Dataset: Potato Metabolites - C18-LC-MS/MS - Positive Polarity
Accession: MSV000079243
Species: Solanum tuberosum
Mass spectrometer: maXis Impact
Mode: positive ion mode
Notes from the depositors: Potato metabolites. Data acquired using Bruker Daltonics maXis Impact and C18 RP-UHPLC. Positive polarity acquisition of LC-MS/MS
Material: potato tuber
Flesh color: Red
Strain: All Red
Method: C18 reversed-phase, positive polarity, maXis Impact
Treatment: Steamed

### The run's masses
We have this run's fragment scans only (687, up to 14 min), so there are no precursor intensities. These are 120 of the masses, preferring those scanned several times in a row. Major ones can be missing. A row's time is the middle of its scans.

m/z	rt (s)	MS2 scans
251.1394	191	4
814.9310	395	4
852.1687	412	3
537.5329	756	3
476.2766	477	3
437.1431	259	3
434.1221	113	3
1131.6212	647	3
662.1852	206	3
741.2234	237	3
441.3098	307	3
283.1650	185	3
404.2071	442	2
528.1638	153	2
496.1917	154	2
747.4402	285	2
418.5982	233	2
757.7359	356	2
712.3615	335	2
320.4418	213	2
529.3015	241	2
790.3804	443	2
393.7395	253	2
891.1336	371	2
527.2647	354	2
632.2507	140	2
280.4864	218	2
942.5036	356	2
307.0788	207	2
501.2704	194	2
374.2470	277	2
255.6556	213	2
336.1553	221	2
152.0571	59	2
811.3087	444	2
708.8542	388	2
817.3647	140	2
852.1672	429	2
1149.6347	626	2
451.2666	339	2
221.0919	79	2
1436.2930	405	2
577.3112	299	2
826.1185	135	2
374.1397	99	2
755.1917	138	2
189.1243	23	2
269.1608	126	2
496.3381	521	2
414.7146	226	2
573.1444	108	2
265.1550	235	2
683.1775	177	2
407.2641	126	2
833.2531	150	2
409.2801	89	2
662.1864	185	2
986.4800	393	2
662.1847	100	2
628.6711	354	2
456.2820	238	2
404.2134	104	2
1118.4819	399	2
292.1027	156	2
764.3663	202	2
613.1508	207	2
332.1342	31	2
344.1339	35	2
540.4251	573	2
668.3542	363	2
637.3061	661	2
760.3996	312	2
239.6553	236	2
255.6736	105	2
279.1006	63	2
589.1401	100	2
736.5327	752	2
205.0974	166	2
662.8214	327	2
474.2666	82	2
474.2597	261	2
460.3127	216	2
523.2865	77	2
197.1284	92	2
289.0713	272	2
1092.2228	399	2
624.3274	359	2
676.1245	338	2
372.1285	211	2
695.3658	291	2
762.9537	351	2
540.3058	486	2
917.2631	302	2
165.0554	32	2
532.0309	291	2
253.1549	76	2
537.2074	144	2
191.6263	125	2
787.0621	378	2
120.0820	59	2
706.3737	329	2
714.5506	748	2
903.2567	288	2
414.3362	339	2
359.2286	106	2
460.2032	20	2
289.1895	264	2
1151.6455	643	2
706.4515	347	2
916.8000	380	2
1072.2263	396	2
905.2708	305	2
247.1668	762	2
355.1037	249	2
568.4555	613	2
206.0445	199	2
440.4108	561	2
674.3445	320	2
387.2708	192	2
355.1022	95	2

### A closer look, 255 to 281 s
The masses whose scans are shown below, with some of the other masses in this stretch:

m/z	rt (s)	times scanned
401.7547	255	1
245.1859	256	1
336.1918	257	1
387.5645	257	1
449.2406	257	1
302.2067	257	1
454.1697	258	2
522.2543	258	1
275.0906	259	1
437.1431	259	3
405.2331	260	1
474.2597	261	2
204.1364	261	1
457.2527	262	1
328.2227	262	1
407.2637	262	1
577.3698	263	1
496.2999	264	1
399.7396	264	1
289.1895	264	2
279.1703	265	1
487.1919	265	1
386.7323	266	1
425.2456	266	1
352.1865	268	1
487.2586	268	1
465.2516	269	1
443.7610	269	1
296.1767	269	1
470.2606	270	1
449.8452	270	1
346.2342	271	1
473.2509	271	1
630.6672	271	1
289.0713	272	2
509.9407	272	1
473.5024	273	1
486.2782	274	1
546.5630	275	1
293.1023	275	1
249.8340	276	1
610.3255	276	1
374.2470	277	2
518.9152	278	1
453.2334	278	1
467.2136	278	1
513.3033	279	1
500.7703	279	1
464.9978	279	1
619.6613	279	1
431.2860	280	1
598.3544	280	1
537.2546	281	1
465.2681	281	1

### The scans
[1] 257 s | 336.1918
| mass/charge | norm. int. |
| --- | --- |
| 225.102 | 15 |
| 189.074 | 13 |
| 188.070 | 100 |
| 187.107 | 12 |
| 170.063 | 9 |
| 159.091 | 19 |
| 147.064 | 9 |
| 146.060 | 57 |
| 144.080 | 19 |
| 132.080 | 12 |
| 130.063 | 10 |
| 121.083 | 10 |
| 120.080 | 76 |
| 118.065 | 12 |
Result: C17H26N3O4+; most likely C17H25N3O4 as [M+H]+. No structure assigned. (p = 0.95).
Peak assignments: 225.102 = C14H13N2O+ | 188.070 = C11H10NO2+ (loss of C6H16N2O2) | 187.107 = C8H15N2O3+ (loss of C9H11NO) | 159.091 = C10H11N2+ (loss of C7H15NO4) | 146.060 = C9H8NO+ (loss of C8H18N2O3) | 144.080 = C10H10N+ (loss of C7H16N2O4) | 132.080 = C9H10N+ | 118.065 = C8H8N+

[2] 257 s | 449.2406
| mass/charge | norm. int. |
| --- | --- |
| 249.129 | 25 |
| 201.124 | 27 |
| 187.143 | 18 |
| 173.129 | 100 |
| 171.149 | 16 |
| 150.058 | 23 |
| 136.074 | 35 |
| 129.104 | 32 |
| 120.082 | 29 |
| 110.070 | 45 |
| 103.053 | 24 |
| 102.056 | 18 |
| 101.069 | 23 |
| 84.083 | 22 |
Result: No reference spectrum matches. No formula scored well. By mass alone: 101.069 C4H9N2O+.

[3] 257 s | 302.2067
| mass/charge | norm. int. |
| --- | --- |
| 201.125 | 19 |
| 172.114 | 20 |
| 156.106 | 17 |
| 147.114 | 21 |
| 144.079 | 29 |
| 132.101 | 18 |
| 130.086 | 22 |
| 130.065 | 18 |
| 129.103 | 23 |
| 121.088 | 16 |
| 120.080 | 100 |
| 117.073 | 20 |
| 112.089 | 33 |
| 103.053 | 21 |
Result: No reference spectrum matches. Candidate ion formulas, none certain: C14H28N3O4+ 0.22.

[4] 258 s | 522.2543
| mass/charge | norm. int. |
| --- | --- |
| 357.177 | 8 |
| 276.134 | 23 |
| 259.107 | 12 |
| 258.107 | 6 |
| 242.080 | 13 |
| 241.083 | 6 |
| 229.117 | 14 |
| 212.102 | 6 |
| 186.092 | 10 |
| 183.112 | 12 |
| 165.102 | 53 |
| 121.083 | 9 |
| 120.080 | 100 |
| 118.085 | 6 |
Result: C24H36N5O8+; most likely C24H35N5O8 as [M+H]+. No structure assigned. (p = 1.00).
Ranked candidates for C24H35N5O8 [M+H]+: CC(C)C(NC(=O)C(CCC(=O)O)NC(=O)C(CCC(N)=O)NC(=O)C(N)Cc1ccccc1)C(=O)O (in silico) (21%) | other (79%)
Peak assignments: 357.177 = C15H25N4O6+ (loss of C9H11NO2) | 276.134 = C14H18N3O3+ | 259.107 = C14H15N2O3+ | 258.107 = C10H16N3O5+ | 241.083 = C10H13N2O5+ | 229.117 = C10H17N2O4+ | 212.102 = C9H14N3O3+ | 186.092 = C12H12NO+ | 165.102 = C9H13N2O+

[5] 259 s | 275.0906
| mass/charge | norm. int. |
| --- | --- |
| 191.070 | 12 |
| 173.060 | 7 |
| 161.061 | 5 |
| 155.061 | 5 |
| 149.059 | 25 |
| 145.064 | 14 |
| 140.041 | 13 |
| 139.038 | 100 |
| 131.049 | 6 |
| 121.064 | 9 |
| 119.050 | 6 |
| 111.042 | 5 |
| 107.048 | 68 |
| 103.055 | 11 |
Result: [M+H]+ of C15H14O5. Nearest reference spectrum Afzelechin, Oc1ccc(C2Oc3cc(O)cc(O)c3CC2O)cc1; the fit is partial, so an isomer is as likely.
Peak assignments: 191.070 = C11H11O3+ (loss of C4H4O2) | 173.060 = C11H9O2+ (loss of C4H6O3) | 161.061 = C10H9O2+ (loss of C5H6O3) | 149.059 = C9H9O2+ (loss of C6H6O3) | 145.064 = C10H9O+ (loss of C5H6O4) | 139.038 = C7H7O3+ (loss of C8H8O2) | 131.049 = C9H7O+ (loss of C6H8O4) | 121.064 = C8H9O+ (loss of C7H6O4) | 107.048 = C7H7O+ (loss of C8H8O4) | 103.055 = C8H7+ (loss of C7H8O5)

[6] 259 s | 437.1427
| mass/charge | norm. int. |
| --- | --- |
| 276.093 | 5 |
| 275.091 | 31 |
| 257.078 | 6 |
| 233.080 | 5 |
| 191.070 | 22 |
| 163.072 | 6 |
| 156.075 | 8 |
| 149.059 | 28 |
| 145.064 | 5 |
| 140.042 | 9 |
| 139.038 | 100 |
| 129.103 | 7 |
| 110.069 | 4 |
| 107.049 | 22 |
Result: C21H24O10, [M+H]+, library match (level 2). SMILES C1c2c(O)cc(OC3OC(CO)C(O)C(O)C3O)cc2OC(c2ccc(O)cc2)C1O Isomers are not excluded.
Peak assignments: 275.091 = C15H15O5+ (loss of C6H10O5) | 233.080 = C13H13O4+ | 191.070 = C11H11O3+ | 149.059 = C9H9O2+ | 145.064 = C10H9O+ | 139.038 = C7H7O3+ | 107.049 = C7H7O+

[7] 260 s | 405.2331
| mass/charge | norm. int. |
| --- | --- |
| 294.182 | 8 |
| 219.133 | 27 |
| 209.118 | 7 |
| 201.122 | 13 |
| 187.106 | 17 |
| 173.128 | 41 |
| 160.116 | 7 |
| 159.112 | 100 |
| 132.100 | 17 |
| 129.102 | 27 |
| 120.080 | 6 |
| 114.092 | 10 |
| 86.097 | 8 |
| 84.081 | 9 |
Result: C17H33N4O7+; most likely C17H32N4O7 as [M+H]+. No structure assigned. (p = 0.96). Likely class: Polypeptides.
Ranked candidates for C17H32N4O7 [M+H]+: CC(C)CC(NC(=O)C(CO)NC(=O)C(NC(=O)C(N)CO)C(C)C)C(=O)O (in silico) (16%) | CCC(C)C(NC(=O)C(CO)NC(=O)C(NC(=O)C(N)CO)C(C)C)C(=O)O (in silico) (6%) | other (78%)
Peak assignments: 294.182 = C15H24N3O3+ | 219.133 = C9H19N2O4+ (loss of C8H14N2O3) | 209.118 = C12H17O3+ (loss of C5H16N4O4) | 201.122 = C9H17N2O3+ | 187.106 = C8H15N2O3+ | 173.128 = C8H17N2O2+ | 159.112 = C7H15N2O2+ | 114.092 = C6H12NO+ | 86.097 = C5H12N+ | 84.081 = C5H10N+

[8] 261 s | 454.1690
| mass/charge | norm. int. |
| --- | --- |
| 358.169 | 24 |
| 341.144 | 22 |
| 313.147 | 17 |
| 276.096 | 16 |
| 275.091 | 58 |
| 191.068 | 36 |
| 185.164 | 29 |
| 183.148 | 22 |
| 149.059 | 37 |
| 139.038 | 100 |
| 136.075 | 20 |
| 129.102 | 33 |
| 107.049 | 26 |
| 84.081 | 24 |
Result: Comes out with scan 6, and together they fit one molecule, C21H24O10, as [M+H]+ there and [M+NH4]+ here. So this ion is probably C21H28NO10+.
Peak assignments: 275.091 = C15H15O5+ (loss of C6H13NO5) | 149.059 = C9H9O2+ | 139.038 = C7H7O3+ | 107.049 = C7H7O+

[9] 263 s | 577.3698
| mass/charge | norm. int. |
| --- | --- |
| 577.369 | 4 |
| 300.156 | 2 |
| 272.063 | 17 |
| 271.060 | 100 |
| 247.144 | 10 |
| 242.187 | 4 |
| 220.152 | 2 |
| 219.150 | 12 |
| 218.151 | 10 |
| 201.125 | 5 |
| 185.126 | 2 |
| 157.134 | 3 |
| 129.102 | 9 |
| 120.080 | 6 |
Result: Tentatively CC(C)CC(NC(=O)C(N)CCCCN)C(=O)NC(C(=O)NC(Cc1ccccc1)C(=O)NC(C)C(=O)O)C(C)C or a related isomer (C29H48N6O6, [M+H]+). A better scan would help confirm this. (p = 0.51).
Peak assignments: 577.369 = precursor | 247.144 = C14H19N2O2+ | 219.150 = C13H19N2O+ | 218.151 = C9H20N3O3+ | 201.125 = C9H17N2O3+

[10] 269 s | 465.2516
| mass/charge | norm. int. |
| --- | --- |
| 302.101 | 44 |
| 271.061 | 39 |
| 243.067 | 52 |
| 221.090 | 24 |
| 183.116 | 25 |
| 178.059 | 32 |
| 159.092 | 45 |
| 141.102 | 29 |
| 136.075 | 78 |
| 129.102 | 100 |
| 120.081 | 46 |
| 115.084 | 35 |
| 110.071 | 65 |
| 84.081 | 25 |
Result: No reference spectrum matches. No formula scored well. By mass alone: 84.081 C5H10N+.

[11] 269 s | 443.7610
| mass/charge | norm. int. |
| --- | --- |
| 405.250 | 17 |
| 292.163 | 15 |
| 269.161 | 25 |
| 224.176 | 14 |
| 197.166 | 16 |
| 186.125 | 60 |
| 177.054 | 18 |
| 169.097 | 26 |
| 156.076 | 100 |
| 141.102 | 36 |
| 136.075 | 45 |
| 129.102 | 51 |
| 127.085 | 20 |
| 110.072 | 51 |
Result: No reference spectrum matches. No formula scored well.

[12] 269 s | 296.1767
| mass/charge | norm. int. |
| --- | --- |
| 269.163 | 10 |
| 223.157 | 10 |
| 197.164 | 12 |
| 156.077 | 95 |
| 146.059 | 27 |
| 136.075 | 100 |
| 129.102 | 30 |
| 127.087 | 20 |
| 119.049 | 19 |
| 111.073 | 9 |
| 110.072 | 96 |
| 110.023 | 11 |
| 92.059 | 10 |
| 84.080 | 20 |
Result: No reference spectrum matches. No formula scored well. By mass alone: 127.087 C6H11N2O+, 84.080 C5H10N+.

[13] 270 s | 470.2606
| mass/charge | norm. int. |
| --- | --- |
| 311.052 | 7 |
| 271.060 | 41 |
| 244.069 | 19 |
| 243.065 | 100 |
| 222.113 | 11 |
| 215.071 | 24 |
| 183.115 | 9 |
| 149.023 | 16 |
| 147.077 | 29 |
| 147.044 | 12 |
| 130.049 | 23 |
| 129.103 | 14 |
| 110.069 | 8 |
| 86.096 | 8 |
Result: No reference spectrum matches. No formula scored well. By mass alone: 86.096 C5H12N+.

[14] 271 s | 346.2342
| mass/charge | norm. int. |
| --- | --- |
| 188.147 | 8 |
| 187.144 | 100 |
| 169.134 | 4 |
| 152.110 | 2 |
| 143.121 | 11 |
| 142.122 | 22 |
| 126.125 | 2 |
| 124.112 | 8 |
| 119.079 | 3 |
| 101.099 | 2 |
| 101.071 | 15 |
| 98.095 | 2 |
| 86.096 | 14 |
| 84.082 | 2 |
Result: C16H32N3O5+; most likely C16H31N3O5 as [M+H]+. No structure assigned. (p = 0.98). Likely class: Polypeptides.
Ranked candidates for C16H31N3O5 [M+H]+: Thr-Ile-Leu, CCC(C)C(NC(=O)C(N)C(C)O)C(=O)NC(CC(C)C)C(=O)O (10%) | Thr-Ile-Ile, CCC(C)C(NC(=O)C(NC(=O)C(N)C(C)O)C(C)CC)C(=O)O (8%) | Thr-Leu-Ile, CCC(C)C(NC(=O)C(CC(C)C)NC(=O)C(N)C(C)O)C(=O)O (5%) | Thr-Leu-Leu, CC(C)CC(NC(=O)C(CC(C)C)NC(=O)C(N)C(C)O)C(=O)O (4%) | other (73%)
Peak assignments: 187.144 = C9H19N2O2+ (loss of C7H13NO3) | 169.134 = C9H17N2O+ (loss of C7H15NO4) | 142.122 = C8H16NO+ | 124.112 = C8H14N+ | 101.071 = C4H9N2O+ | 86.096 = C5H12N+

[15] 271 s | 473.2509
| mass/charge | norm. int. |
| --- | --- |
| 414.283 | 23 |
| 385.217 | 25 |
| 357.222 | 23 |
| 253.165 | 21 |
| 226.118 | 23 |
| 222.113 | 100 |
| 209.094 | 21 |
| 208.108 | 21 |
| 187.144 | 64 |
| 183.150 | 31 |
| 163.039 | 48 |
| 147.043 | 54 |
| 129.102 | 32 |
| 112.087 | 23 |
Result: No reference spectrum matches. No formula scored well.

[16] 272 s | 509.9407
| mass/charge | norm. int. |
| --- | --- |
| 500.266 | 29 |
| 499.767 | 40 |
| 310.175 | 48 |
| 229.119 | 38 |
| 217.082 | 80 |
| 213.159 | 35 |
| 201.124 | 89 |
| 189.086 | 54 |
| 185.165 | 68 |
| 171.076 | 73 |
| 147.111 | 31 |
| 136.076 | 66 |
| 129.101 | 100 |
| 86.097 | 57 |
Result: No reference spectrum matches. No formula scored well. By mass alone: 86.097 C5H12N+.

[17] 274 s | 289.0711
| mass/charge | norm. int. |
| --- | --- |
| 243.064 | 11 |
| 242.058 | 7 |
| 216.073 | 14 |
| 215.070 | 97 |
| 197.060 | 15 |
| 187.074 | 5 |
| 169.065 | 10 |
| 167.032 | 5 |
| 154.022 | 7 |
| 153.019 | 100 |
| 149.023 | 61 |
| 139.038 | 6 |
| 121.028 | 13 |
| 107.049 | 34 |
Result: Neutral formula C15H12O6 ([M+H]+); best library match Dihydrokaempferol, SMILES O=C1c2c(O)cc(O)cc2OC(c2ccc(O)cc2)C1O. The spectrum does not separate it from O=C1C(O)c2c(O)cc(O)cc2OC1c1ccc(O)cc1. Class: Flavonoids.
Peak assignments: 243.064 = C14H11O4+ (loss of CH2O2) | 215.070 = C13H11O3+ (loss of C2H2O3) | 197.060 = C13H9O2+ (loss of C2H4O4) | 187.074 = C12H11O2+ (loss of C3H2O4) | 169.065 = C12H9O+ (loss of C3H4O5) | 167.032 = C8H7O4+ (loss of C7H6O2) | 153.019 = C7H5O4+ (loss of C8H8O2) | 149.023 = C8H5O3+ (loss of C7H8O3) | 139.038 = C7H7O3+ (loss of C8H6O3) | 121.028 = C7H5O2+ (loss of C8H8O4) | 107.049 = C7H7O+ (loss of C8H6O5)

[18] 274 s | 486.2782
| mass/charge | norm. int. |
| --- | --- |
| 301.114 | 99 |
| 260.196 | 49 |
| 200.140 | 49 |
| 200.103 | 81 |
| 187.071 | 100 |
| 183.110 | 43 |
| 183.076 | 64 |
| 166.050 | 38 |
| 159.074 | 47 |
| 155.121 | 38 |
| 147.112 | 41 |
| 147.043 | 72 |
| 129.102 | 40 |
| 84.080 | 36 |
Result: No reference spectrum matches. No formula scored well. By mass alone: 147.112 C6H15N2O2+, 84.080 C5H10N+.

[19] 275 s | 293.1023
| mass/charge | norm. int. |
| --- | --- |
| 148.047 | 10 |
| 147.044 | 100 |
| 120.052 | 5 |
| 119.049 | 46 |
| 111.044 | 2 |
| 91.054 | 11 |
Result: Composition C15H17O6+; not identified further. (p = 0.99).
Peak assignments: 147.044 = C9H7O2+ (loss of C6H10O4) | 119.049 = C8H7O+ (loss of C7H10O5) | 91.054 = C7H7+

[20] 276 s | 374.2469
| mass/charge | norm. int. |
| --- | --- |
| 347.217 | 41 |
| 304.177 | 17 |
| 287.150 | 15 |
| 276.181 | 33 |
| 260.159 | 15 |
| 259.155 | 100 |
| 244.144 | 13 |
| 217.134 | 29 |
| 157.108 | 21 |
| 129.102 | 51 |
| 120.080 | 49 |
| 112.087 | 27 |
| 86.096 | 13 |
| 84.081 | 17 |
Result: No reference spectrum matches. No formula scored well. By mass alone: 86.096 C5H12N+, 84.081 C5H10N+.

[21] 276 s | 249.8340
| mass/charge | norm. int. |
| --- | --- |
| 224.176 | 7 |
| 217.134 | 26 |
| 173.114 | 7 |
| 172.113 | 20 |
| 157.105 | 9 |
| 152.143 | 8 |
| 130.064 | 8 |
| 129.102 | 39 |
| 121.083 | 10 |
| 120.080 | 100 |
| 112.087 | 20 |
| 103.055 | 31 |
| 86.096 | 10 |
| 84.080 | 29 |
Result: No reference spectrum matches. No formula scored well.

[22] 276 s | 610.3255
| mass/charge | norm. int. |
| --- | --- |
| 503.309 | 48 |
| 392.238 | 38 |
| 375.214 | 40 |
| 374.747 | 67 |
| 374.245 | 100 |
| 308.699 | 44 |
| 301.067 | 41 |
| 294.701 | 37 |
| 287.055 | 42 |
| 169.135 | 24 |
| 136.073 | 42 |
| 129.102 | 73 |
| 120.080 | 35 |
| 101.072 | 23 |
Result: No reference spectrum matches. No formula scored well. By mass alone: 101.072 C4H9N2O+.

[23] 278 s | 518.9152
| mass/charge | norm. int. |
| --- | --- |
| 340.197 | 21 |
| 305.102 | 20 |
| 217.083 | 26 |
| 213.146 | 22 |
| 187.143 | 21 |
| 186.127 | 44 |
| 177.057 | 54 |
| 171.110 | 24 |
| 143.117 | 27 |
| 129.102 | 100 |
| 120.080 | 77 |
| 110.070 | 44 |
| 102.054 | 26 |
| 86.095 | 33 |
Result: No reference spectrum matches. No formula scored well. By mass alone: 102.054 C4H8NO2+, 86.095 C5H12N+.

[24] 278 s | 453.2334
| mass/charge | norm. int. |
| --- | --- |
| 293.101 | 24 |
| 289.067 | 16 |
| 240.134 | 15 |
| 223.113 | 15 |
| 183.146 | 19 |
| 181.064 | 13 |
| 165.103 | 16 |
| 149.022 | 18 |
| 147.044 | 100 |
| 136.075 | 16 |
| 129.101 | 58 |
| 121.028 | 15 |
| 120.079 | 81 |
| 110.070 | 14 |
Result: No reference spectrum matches. No formula scored well.

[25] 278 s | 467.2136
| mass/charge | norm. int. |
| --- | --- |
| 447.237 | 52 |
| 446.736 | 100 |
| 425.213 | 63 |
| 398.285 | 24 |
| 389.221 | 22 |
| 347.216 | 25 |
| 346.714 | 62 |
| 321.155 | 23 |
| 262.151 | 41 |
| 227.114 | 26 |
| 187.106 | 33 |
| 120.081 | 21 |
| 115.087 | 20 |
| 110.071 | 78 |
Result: C21H31N4O8+; most likely C21H30N4O8 as [M+H]+. No structure assigned. (p = 0.93). Likely class: Polypeptides. A better scan would help confirm this.
Ranked candidates for C21H30N4O8 [M+H]+: CC(C)C(NC(=O)C(N)CC(=O)O)C(=O)NC(CO)C(=O)NC(Cc1ccccc1)C(=O)O (in silico) (15%) | other (85%)
Peak assignments: 389.221 = C20H29N4O4+ (loss of CH2O4) | 321.155 = C15H21N4O4+ (loss of C6H10O4) | 187.106 = C8H15N2O3+ | 115.087 = C5H11N2O+ | 110.071 = C5H8N3+

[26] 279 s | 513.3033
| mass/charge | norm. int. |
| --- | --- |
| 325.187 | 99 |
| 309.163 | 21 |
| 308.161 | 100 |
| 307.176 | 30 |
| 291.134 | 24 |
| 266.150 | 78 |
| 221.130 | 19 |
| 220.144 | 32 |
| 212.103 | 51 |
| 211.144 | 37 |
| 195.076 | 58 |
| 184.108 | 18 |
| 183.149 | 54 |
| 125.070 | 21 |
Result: C23H41N6O7+; most likely C23H40N6O7 as [M+H]+. No structure assigned. (p = 0.98).
Peak assignments: 325.187 = C15H25N4O4+ (loss of C8H16N2O3) | 308.161 = C15H22N3O4+ | 291.134 = C15H19N2O4+ | 266.150 = C13H20N3O3+ | 221.130 = C12H17N2O2+ | 220.144 = C12H18N3O+ | 212.103 = C9H14N3O3+ | 211.144 = C11H19N2O2+ | 195.076 = C9H11N2O3+ | 184.108 = C8H14N3O2+ | 183.149 = C10H19N2O+ | 125.070 = C6H9N2O+

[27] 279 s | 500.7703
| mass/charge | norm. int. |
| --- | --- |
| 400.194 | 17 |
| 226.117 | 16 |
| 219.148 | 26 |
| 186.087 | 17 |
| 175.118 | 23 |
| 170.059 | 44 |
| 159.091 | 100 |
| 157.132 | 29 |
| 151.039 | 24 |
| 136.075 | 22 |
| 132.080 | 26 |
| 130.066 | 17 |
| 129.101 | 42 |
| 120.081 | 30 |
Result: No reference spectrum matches. No formula scored well. By mass alone: 132.080 C9H10N+, 130.066 C9H8N+.

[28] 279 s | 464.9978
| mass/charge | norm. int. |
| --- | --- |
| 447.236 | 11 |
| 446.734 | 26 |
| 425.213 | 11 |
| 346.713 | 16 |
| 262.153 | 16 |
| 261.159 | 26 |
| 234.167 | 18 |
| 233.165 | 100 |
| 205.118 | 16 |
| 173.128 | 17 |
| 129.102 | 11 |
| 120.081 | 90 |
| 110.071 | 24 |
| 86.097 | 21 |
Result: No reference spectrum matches. No formula scored well. By mass alone: 86.097 C5H12N+.

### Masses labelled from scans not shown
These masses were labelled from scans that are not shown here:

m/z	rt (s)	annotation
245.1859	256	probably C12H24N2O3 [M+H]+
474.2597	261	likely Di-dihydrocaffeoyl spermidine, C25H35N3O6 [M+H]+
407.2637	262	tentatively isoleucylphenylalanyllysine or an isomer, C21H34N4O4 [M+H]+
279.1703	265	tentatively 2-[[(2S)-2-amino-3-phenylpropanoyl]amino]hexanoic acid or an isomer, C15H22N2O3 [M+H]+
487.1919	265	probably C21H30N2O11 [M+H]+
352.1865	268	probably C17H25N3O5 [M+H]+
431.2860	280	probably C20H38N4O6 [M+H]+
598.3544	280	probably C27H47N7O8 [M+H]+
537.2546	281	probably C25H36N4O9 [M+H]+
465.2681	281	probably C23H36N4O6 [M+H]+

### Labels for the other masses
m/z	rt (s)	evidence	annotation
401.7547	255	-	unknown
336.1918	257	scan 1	probably C17H25N3O4 [M+H]+
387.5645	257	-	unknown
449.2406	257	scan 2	unknown
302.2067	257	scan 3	unknown
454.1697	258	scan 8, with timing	probably [M+NH4]+ of the molecule that gives 437.1431 (C21H24O10)
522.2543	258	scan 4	probably C24H35N5O8 [M+H]+
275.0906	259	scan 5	tentatively Afzelechin or an isomer, C15H14O5 [M+H]+
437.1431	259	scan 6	putatively OCC1OC(Oc2cc(O)c3c(c2)OC(c2ccc(O)cc2)C(O)C3)C(O)C(O)C1O or an isomer, C21H24O10 [M+H]+
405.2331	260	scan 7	probably C17H32N4O7 [M+H]+
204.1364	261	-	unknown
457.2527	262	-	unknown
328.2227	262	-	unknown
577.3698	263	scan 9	tentatively CC(C)CC(NC(=O)C(N)CCCCN)C(=O)NC(C(=O)NC(Cc1ccccc1)C(=O)NC(C)C(=O)O)C(C)C or an isomer, C29H48N6O6 [M+H]+
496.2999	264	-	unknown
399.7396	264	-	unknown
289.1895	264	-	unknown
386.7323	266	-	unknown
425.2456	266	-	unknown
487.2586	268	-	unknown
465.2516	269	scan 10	unknown
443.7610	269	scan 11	unknown
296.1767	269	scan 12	unknown
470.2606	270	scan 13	unknown
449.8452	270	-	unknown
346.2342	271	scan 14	probably C16H31N3O5 [M+H]+
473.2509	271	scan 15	unknown
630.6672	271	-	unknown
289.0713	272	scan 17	putatively Dihydrokaempferol or an isomer, C15H12O6 [M+H]+
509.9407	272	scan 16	unknown
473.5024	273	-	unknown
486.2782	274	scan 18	unknown
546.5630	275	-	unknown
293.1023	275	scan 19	C15H17O6+
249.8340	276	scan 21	unknown
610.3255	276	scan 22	unknown
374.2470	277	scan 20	unknown
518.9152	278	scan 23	unknown
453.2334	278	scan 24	unknown
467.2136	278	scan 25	probably C21H30N4O8 [M+H]+
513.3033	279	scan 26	probably C23H40N6O7 [M+H]+
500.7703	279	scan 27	unknown
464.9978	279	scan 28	unknown
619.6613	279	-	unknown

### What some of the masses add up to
- At 259 s, 2 masses probably come from one molecule, putatively OCC1OC(Oc2cc(O)c3c(c2)OC(c2ccc(O)cc2)C(O)C3)C(O)C(O)C1O or an isomer (C21H24O10): 437.1431 [M+H]+ and 454.1697 [M+NH4]+.